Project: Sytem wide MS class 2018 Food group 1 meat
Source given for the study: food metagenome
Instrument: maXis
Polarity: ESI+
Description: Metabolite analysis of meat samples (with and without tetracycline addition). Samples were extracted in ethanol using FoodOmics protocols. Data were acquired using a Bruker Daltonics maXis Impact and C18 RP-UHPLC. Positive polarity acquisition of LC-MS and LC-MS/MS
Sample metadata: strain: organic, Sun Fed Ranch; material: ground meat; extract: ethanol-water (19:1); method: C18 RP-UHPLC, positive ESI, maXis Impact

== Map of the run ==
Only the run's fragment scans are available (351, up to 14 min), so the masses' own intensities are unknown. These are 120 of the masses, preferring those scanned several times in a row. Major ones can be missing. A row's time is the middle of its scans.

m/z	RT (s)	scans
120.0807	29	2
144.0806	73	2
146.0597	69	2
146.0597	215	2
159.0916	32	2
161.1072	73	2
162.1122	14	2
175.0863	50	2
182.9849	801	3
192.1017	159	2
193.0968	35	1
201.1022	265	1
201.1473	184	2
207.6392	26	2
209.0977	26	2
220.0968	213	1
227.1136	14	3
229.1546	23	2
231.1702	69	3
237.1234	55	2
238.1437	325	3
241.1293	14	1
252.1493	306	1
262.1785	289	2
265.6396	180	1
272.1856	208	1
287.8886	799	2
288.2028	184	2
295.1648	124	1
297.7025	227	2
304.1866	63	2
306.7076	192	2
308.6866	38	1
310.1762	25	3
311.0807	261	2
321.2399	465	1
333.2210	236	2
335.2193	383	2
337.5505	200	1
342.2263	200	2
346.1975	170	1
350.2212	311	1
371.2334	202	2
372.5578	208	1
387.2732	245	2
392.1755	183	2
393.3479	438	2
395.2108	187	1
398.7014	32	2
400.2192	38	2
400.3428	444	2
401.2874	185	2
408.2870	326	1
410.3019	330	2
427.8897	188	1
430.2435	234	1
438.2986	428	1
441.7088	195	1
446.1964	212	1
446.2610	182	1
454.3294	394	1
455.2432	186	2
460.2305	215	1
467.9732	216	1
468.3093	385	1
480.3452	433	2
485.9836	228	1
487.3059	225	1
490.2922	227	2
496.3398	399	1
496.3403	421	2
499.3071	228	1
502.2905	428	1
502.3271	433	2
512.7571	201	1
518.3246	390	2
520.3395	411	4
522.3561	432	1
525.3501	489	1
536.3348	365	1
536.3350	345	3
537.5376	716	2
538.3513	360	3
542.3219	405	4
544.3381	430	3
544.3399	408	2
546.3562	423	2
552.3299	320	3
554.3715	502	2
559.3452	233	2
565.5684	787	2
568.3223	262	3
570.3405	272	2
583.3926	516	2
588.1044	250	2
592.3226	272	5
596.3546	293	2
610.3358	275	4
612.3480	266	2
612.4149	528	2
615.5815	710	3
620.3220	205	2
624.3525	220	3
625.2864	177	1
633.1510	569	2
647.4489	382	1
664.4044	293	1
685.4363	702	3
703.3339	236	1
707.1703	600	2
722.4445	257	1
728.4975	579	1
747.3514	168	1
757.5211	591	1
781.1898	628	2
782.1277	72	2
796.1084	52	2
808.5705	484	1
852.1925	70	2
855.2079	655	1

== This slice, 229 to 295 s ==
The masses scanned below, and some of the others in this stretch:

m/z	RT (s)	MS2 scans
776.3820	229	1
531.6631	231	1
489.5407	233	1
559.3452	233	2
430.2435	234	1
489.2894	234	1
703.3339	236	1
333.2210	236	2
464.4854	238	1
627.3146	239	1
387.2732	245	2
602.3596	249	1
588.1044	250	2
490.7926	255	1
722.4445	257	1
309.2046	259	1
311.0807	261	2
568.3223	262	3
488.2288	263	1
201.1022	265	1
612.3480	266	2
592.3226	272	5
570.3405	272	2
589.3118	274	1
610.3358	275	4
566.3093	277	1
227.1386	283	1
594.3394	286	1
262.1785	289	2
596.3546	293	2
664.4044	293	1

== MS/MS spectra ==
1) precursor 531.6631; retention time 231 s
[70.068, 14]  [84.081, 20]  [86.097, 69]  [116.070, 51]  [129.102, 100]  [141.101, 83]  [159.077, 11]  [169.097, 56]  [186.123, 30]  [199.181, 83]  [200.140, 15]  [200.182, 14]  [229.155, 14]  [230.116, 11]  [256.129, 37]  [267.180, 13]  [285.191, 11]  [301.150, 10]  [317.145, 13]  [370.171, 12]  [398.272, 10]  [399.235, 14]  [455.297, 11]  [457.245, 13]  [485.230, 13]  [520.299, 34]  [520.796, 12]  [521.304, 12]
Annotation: By mass alone: 159.077 C6H11N2O3+, 116.070 C5H10NO2+, 86.097 C5H12N+, 84.081 C5H10N+. Formula: undetermined. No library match.

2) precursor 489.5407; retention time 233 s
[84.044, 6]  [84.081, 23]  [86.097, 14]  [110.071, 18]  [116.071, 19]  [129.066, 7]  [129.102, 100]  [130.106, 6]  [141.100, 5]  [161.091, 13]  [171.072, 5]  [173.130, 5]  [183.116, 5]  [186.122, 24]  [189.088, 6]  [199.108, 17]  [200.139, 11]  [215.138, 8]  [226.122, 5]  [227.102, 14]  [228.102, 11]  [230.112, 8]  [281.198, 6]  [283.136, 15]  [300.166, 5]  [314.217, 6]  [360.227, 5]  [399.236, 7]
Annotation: By mass alone: 161.091 C6H13N2O3+, 129.066 C5H9N2O2+, 116.071 C5H10NO2+, 110.071 C5H8N3+, 86.097 C5H12N+, 84.081 C5H10N+, 84.044 C4H6NO+. Formula: undetermined. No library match.

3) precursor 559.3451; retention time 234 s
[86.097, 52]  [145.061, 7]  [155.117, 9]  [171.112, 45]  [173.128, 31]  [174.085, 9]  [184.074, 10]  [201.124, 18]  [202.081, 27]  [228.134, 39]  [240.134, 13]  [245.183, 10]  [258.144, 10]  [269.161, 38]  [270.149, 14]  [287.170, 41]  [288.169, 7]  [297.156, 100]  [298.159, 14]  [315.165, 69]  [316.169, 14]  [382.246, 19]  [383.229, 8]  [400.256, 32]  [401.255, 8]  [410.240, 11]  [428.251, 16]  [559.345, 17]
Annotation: Ion C25H47N6O8+, likely [M+H]+ of C25H46N6O8; structure open. Confidence 0.96. Class: Carboxylic acids and derivatives.
Peaks:
  559.345: C25H47N6O8+ precursor
  428.251: C19H34N5O6+
  410.240: C19H32N5O5+
  400.256: C18H34N5O5+
  383.229: C18H31N4O5+
  315.165: C13H23N4O5+
  270.149: C17H20NO2+
  240.134: C11H18N3O3+
  228.134: C10H18N3O3+
  201.124: C9H17N2O3+
  173.128: C8H17N2O2+
  171.112: C8H15N2O2+
  145.061: C5H9N2O3+
  86.097: C5H12N+

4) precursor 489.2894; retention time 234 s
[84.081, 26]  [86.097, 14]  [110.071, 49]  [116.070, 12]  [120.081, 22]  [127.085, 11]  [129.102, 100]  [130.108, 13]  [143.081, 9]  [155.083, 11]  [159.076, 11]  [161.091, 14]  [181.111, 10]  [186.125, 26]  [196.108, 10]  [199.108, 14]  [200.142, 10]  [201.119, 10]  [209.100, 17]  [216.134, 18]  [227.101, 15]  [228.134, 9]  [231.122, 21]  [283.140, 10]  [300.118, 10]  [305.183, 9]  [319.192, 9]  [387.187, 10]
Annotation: By mass alone: 161.091 C6H13N2O3+, 159.076 C6H11N2O3+, 143.081 C6H11N2O2+, 120.081 C8H10N+, 116.070 C5H10NO2+, 110.071 C5H8N3+, 86.097 C5H12N+, 84.081 C5H10N+. Formula: undetermined. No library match.

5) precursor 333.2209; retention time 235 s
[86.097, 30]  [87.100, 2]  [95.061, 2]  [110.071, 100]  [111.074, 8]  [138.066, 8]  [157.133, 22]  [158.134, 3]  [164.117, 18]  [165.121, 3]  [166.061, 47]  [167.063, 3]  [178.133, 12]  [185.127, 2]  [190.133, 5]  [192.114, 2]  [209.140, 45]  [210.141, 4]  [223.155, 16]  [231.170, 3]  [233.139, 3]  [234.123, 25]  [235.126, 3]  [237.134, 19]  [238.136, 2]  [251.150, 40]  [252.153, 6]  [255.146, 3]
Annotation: By mass alone: 86.097 C5H12N+. Formula: undetermined. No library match.

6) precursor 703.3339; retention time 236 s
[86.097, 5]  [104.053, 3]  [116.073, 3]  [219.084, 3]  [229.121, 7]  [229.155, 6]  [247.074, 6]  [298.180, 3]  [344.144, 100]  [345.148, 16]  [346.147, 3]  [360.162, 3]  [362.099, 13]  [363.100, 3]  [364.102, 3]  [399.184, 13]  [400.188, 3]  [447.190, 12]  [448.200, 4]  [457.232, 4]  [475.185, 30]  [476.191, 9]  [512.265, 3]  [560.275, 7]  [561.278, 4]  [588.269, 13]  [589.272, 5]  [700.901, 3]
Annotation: Ion C30H51N6O11S+, likely [M+H]+ of C30H50N6O11S; structure open. Confidence 0.81.
Peaks:
  229.155: C11H21N2O3+
  86.097: C5H12N+

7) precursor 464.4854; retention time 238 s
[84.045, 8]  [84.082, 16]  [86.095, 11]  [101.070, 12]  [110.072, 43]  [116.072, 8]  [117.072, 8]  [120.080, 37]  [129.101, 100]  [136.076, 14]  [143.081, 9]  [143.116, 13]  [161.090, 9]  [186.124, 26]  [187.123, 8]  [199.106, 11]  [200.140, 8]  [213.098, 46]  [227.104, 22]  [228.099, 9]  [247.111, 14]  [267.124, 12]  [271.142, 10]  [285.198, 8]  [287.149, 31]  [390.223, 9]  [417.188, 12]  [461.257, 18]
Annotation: By mass alone: 143.081 C6H11N2O2+, 136.076 C8H10NO+, 120.080 C8H10N+, 101.070 C4H9N2O+, 84.045 C4H6NO+. Formula: undetermined. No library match.

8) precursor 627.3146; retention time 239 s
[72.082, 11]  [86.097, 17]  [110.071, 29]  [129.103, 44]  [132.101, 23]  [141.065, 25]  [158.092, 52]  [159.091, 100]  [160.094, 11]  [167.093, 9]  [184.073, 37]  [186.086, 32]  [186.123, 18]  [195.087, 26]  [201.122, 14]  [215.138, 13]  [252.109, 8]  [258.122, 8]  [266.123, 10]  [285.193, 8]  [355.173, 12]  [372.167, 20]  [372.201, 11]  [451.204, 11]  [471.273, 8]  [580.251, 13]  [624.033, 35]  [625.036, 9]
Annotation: By mass alone: 159.091 C10H11N2+, 158.092 C6H12N3O2+, 129.103 C6H13N2O+, 110.071 C5H8N3+, 86.097 C5H12N+, 72.082 C4H10N+. Formula: undetermined. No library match.

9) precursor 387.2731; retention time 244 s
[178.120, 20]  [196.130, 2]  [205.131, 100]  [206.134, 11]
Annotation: Ion formula C20H36N4NaO2+; adduct and structure open. Confidence 0.98.
Peaks:
  205.131: C10H18N2NaO+
  178.120: C9H17NNaO+

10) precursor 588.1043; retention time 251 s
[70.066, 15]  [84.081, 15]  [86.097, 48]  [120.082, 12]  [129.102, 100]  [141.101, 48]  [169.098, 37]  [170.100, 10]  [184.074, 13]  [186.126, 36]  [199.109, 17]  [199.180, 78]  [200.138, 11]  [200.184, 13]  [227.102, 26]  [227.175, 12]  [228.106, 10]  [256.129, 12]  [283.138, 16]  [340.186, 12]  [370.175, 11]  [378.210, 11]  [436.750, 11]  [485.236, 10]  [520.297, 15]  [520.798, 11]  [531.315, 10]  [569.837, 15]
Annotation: By mass alone: 120.082 C8H10N+, 86.097 C5H12N+, 84.081 C5H10N+. Formula: undetermined. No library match.

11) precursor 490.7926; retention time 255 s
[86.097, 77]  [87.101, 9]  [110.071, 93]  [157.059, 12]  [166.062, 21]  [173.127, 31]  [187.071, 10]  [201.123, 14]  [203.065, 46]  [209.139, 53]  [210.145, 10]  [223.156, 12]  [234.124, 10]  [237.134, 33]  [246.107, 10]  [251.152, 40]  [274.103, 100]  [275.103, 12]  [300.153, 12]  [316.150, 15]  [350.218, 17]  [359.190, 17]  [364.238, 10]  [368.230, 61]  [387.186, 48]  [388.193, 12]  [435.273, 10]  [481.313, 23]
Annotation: By mass alone: 86.097 C5H12N+. Formula: undetermined. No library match.

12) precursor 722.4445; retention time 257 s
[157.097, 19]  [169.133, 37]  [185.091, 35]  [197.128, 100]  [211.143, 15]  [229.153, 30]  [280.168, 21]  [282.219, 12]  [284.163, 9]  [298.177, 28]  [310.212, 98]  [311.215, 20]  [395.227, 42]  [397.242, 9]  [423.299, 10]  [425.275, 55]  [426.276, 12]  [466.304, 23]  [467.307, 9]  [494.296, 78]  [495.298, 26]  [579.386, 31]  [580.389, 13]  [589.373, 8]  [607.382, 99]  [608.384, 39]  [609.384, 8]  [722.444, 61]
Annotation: Ion C35H60N7O9+, likely [M+H]+ of C35H59N7O9; structure open. Confidence 0.89. Class: Polypeptides.
Peaks:
  722.444: C35H60N7O9+ precursor
  579.386: C29H51N6O6+
  310.212: C16H28N3O3+
  284.163: C14H18N7+
  282.219: C15H28N3O2+
  197.128: C10H17N2O2+
  185.091: C8H13N2O3+
  169.133: C9H17N2O+
  157.097: C7H13N2O2+

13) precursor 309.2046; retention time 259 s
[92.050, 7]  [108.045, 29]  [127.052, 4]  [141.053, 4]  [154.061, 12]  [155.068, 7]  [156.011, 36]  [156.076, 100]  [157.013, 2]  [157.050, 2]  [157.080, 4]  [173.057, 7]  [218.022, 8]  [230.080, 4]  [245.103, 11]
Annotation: By mass alone: 156.076 C6H10N3O2+, 154.061 C6H8N3O2+, 92.050 C6H6N+. Formula: undetermined. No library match.

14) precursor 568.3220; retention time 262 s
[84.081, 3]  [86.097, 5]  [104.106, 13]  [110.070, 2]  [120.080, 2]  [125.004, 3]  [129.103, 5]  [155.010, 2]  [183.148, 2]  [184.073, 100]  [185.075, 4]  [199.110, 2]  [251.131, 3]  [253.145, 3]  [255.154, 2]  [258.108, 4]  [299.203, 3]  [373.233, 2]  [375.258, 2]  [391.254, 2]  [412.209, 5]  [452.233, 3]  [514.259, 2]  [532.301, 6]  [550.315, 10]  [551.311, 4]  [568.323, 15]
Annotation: By mass alone: 129.103 C6H13N2O+, 86.097 C5H12N+. Formula: undetermined. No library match.

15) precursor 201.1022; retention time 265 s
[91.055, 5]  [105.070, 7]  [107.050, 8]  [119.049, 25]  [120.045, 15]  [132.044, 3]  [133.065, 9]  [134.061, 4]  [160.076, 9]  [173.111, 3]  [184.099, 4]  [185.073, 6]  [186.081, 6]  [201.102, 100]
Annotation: Ion formula probably C12H13N2O+. Confidence 0.61.
Peaks:
  201.102: C12H13N2O+ precursor
  184.099: C12H12N2+•
  160.076: C10H10NO+ (C2H3N lost)
  134.061: C8H8NO+ (C4H5N lost)
  133.065: C9H9O+ (C3H4N2 lost)
  132.044: C8H6NO+ (C4H7N lost)
  120.045: C7H6NO+ (C5H7N lost)
  119.049: C8H7O+ (C4H6N2 lost)
  105.070: C8H9+ (C4H4N2O lost)
  91.055: C7H7+

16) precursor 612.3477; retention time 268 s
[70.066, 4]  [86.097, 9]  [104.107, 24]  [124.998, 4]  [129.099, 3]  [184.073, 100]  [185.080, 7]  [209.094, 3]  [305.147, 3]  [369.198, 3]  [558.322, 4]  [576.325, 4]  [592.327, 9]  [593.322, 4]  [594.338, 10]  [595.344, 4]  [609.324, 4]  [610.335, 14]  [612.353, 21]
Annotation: By mass alone: 104.107 C5H14NO+, 86.097 C5H12N+. Formula: undetermined. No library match.

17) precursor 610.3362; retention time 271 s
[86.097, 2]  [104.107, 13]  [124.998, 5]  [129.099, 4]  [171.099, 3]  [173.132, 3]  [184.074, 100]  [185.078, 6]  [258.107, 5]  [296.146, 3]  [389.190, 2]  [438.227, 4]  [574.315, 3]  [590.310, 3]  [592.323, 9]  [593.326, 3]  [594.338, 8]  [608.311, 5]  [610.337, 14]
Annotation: Ion C28H53NO11P+, likely [M+H]+ of C28H52NO11P; structure open. Confidence 0.70.
Chance of each structure for C28H52NO11P [M+H]+:
  CCCCCC(O)C=CC1OC(O)CC(O)C1CC=CCCCC(=O)OC(CO)COP(=O)([O-])OCC[N+](C)(C)C (in silico), p=10%
  not listed, p=90%
Peaks:
  610.337: C28H53NO11P+ precursor
  592.323: C28H51NO10P+ (H2O lost)
  438.227: C19H37NO8P+
  184.074: C5H15NO4P+
  104.107: C5H14NO+

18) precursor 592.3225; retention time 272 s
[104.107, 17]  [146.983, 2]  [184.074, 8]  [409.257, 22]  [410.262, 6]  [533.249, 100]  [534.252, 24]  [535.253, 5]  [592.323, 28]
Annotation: A weak lead: LPC 18:1;O3, C26H52NO10P, [M+Na]+. This ion alone may not settle the call. Confidence 0.89.
Peaks:
  592.323: C26H52NNaO10P+ precursor
  533.249: C23H43NaO10P+ (C3H9N lost)
  104.107: C5H14NO+

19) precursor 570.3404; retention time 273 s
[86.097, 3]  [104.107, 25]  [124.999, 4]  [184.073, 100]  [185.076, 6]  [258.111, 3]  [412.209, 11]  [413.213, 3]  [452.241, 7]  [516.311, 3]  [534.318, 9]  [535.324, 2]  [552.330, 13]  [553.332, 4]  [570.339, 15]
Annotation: Appears at about the same time as scan 18, and the two masses fit one molecule, C26H52NO10P, as [M+Na]+ there and [M+H]+ here. A weak lead: LPC 18:1;O3, C26H52NO10P, [M+H]+. Confidence 0.93.
Peaks:
  570.339: C26H53NO10P+ precursor
  552.330: C26H51NO9P+ (H2O lost)
  534.318: C26H49NO8P+ (2 H2O lost)
  452.241: C20H39NO8P+
  412.209: C17H35NO8P+
  184.073: C5H15NO4P+
  124.999: C2H6O4P+
  104.107: C5H14NO+

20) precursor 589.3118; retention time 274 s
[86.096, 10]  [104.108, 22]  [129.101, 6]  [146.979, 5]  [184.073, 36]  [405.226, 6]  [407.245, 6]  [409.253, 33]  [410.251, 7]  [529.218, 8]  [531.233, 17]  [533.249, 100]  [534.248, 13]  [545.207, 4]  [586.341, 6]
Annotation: Precursor loses C4H8 to 533.249. By mass alone: 104.108 C5H14NO+, 86.096 C5H12N+. Formula: undetermined. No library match.

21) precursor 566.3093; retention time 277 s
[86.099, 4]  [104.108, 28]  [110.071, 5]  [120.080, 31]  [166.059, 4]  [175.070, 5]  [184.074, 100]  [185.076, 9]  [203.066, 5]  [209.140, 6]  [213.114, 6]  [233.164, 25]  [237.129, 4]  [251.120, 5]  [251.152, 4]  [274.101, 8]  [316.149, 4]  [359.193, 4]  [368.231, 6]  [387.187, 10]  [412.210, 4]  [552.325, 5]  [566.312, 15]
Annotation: By mass alone: 120.080 C8H10N+, 110.071 C5H8N3+, 104.108 C5H14NO+. Formula: undetermined. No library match.

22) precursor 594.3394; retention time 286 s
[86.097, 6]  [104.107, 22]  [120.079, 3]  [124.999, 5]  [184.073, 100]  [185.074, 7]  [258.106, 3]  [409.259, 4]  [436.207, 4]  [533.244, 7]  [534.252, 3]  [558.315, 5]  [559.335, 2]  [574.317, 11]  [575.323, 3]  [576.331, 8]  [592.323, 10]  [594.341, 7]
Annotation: Ion C28H53NO10P+, likely [M+H]+ of C28H52NO10P; structure open. Confidence 0.78.
Chance of each structure for C28H52NO10P [M+H]+:
  CCCCCC(O)C=CC1C(O)CC(O)C1CC=CCCCC(=O)OC(CO)COP(=O)([O-])OCC[N+](C)(C)C (in silico), p=7%
  CCCCCC(O)C=CC1C2CC(OO2)C1CCCCCCC(=O)OC(CO)COP(=O)([O-])OCC[N+](C)(C)C (in silico), p=3%
  not listed, p=90%
Peaks:
  594.341: C28H53NO10P+ precursor
  576.331: C28H51NO9P+ (H2O lost)
  436.207: C19H35NO8P+
  184.073: C5H15NO4P+
  124.999: C2H6O4P+
  104.107: C5H14NO+
  86.097: C5H12N+

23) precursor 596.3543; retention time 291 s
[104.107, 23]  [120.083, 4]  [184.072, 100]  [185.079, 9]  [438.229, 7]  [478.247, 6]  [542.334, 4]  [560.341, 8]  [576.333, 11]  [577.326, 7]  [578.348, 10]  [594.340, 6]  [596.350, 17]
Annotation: Ion C28H55NO10P+, likely [M+H]+ of C28H54NO10P; structure open. Confidence 0.94.
Chance of each structure for C28H54NO10P [M+H]+:
  CCCCCC(O)C=CC1C(O)CC(O)C1CCCCCCC(=O)OC(CO)COP(=O)([O-])OCC[N+](C)(C)C (in silico), p=16%
  not listed, p=84%
Peaks:
  596.350: C28H55NO10P+ precursor
  578.348: C28H53NO9P+ (H2O lost)
  184.072: C5H15NO4P+
  104.107: C5H14NO+

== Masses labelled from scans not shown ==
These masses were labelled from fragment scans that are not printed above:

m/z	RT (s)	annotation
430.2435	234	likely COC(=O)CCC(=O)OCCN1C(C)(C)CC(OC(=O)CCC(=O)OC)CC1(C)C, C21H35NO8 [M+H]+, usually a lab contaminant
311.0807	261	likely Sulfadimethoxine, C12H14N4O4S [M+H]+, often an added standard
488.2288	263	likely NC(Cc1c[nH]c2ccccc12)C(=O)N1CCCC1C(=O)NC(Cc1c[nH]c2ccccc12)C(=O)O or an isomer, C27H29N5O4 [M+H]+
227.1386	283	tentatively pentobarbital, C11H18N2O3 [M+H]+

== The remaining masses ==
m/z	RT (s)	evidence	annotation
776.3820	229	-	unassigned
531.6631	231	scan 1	unassigned
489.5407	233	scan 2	unassigned
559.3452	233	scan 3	probably C25H46N6O8 [M+H]+
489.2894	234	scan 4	unassigned
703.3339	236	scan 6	probably C30H50N6O11S [M+H]+
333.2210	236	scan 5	unassigned
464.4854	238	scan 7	unassigned
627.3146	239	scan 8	unassigned
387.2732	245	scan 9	C20H36N4NaO2+
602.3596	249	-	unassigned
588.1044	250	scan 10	unassigned
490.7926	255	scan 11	unassigned
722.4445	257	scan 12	probably C35H59N7O9 [M+H]+
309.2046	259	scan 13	unassigned
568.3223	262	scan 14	unassigned
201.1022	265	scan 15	tentatively C12H13N2O+
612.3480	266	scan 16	unassigned
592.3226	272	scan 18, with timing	probably [M+Na]+ of the molecule that gives 570.3405 (tentatively LPC 18:1;O3)
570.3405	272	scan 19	tentatively LPC 18:1;O3, C26H52NO10P [M+H]+
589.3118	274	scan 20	unassigned
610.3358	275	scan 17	probably C28H52NO11P [M+H]+
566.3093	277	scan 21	unassigned
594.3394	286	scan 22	probably C28H52NO10P [M+H]+
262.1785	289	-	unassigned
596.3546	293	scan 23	probably C28H54NO10P [M+H]+
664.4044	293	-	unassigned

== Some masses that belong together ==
- At 272 s, 2 masses probably come from one molecule, tentatively LPC 18:1;O3 (C26H52NO10P): 570.3405 [M+H]+ and 592.3226 [M+Na]+.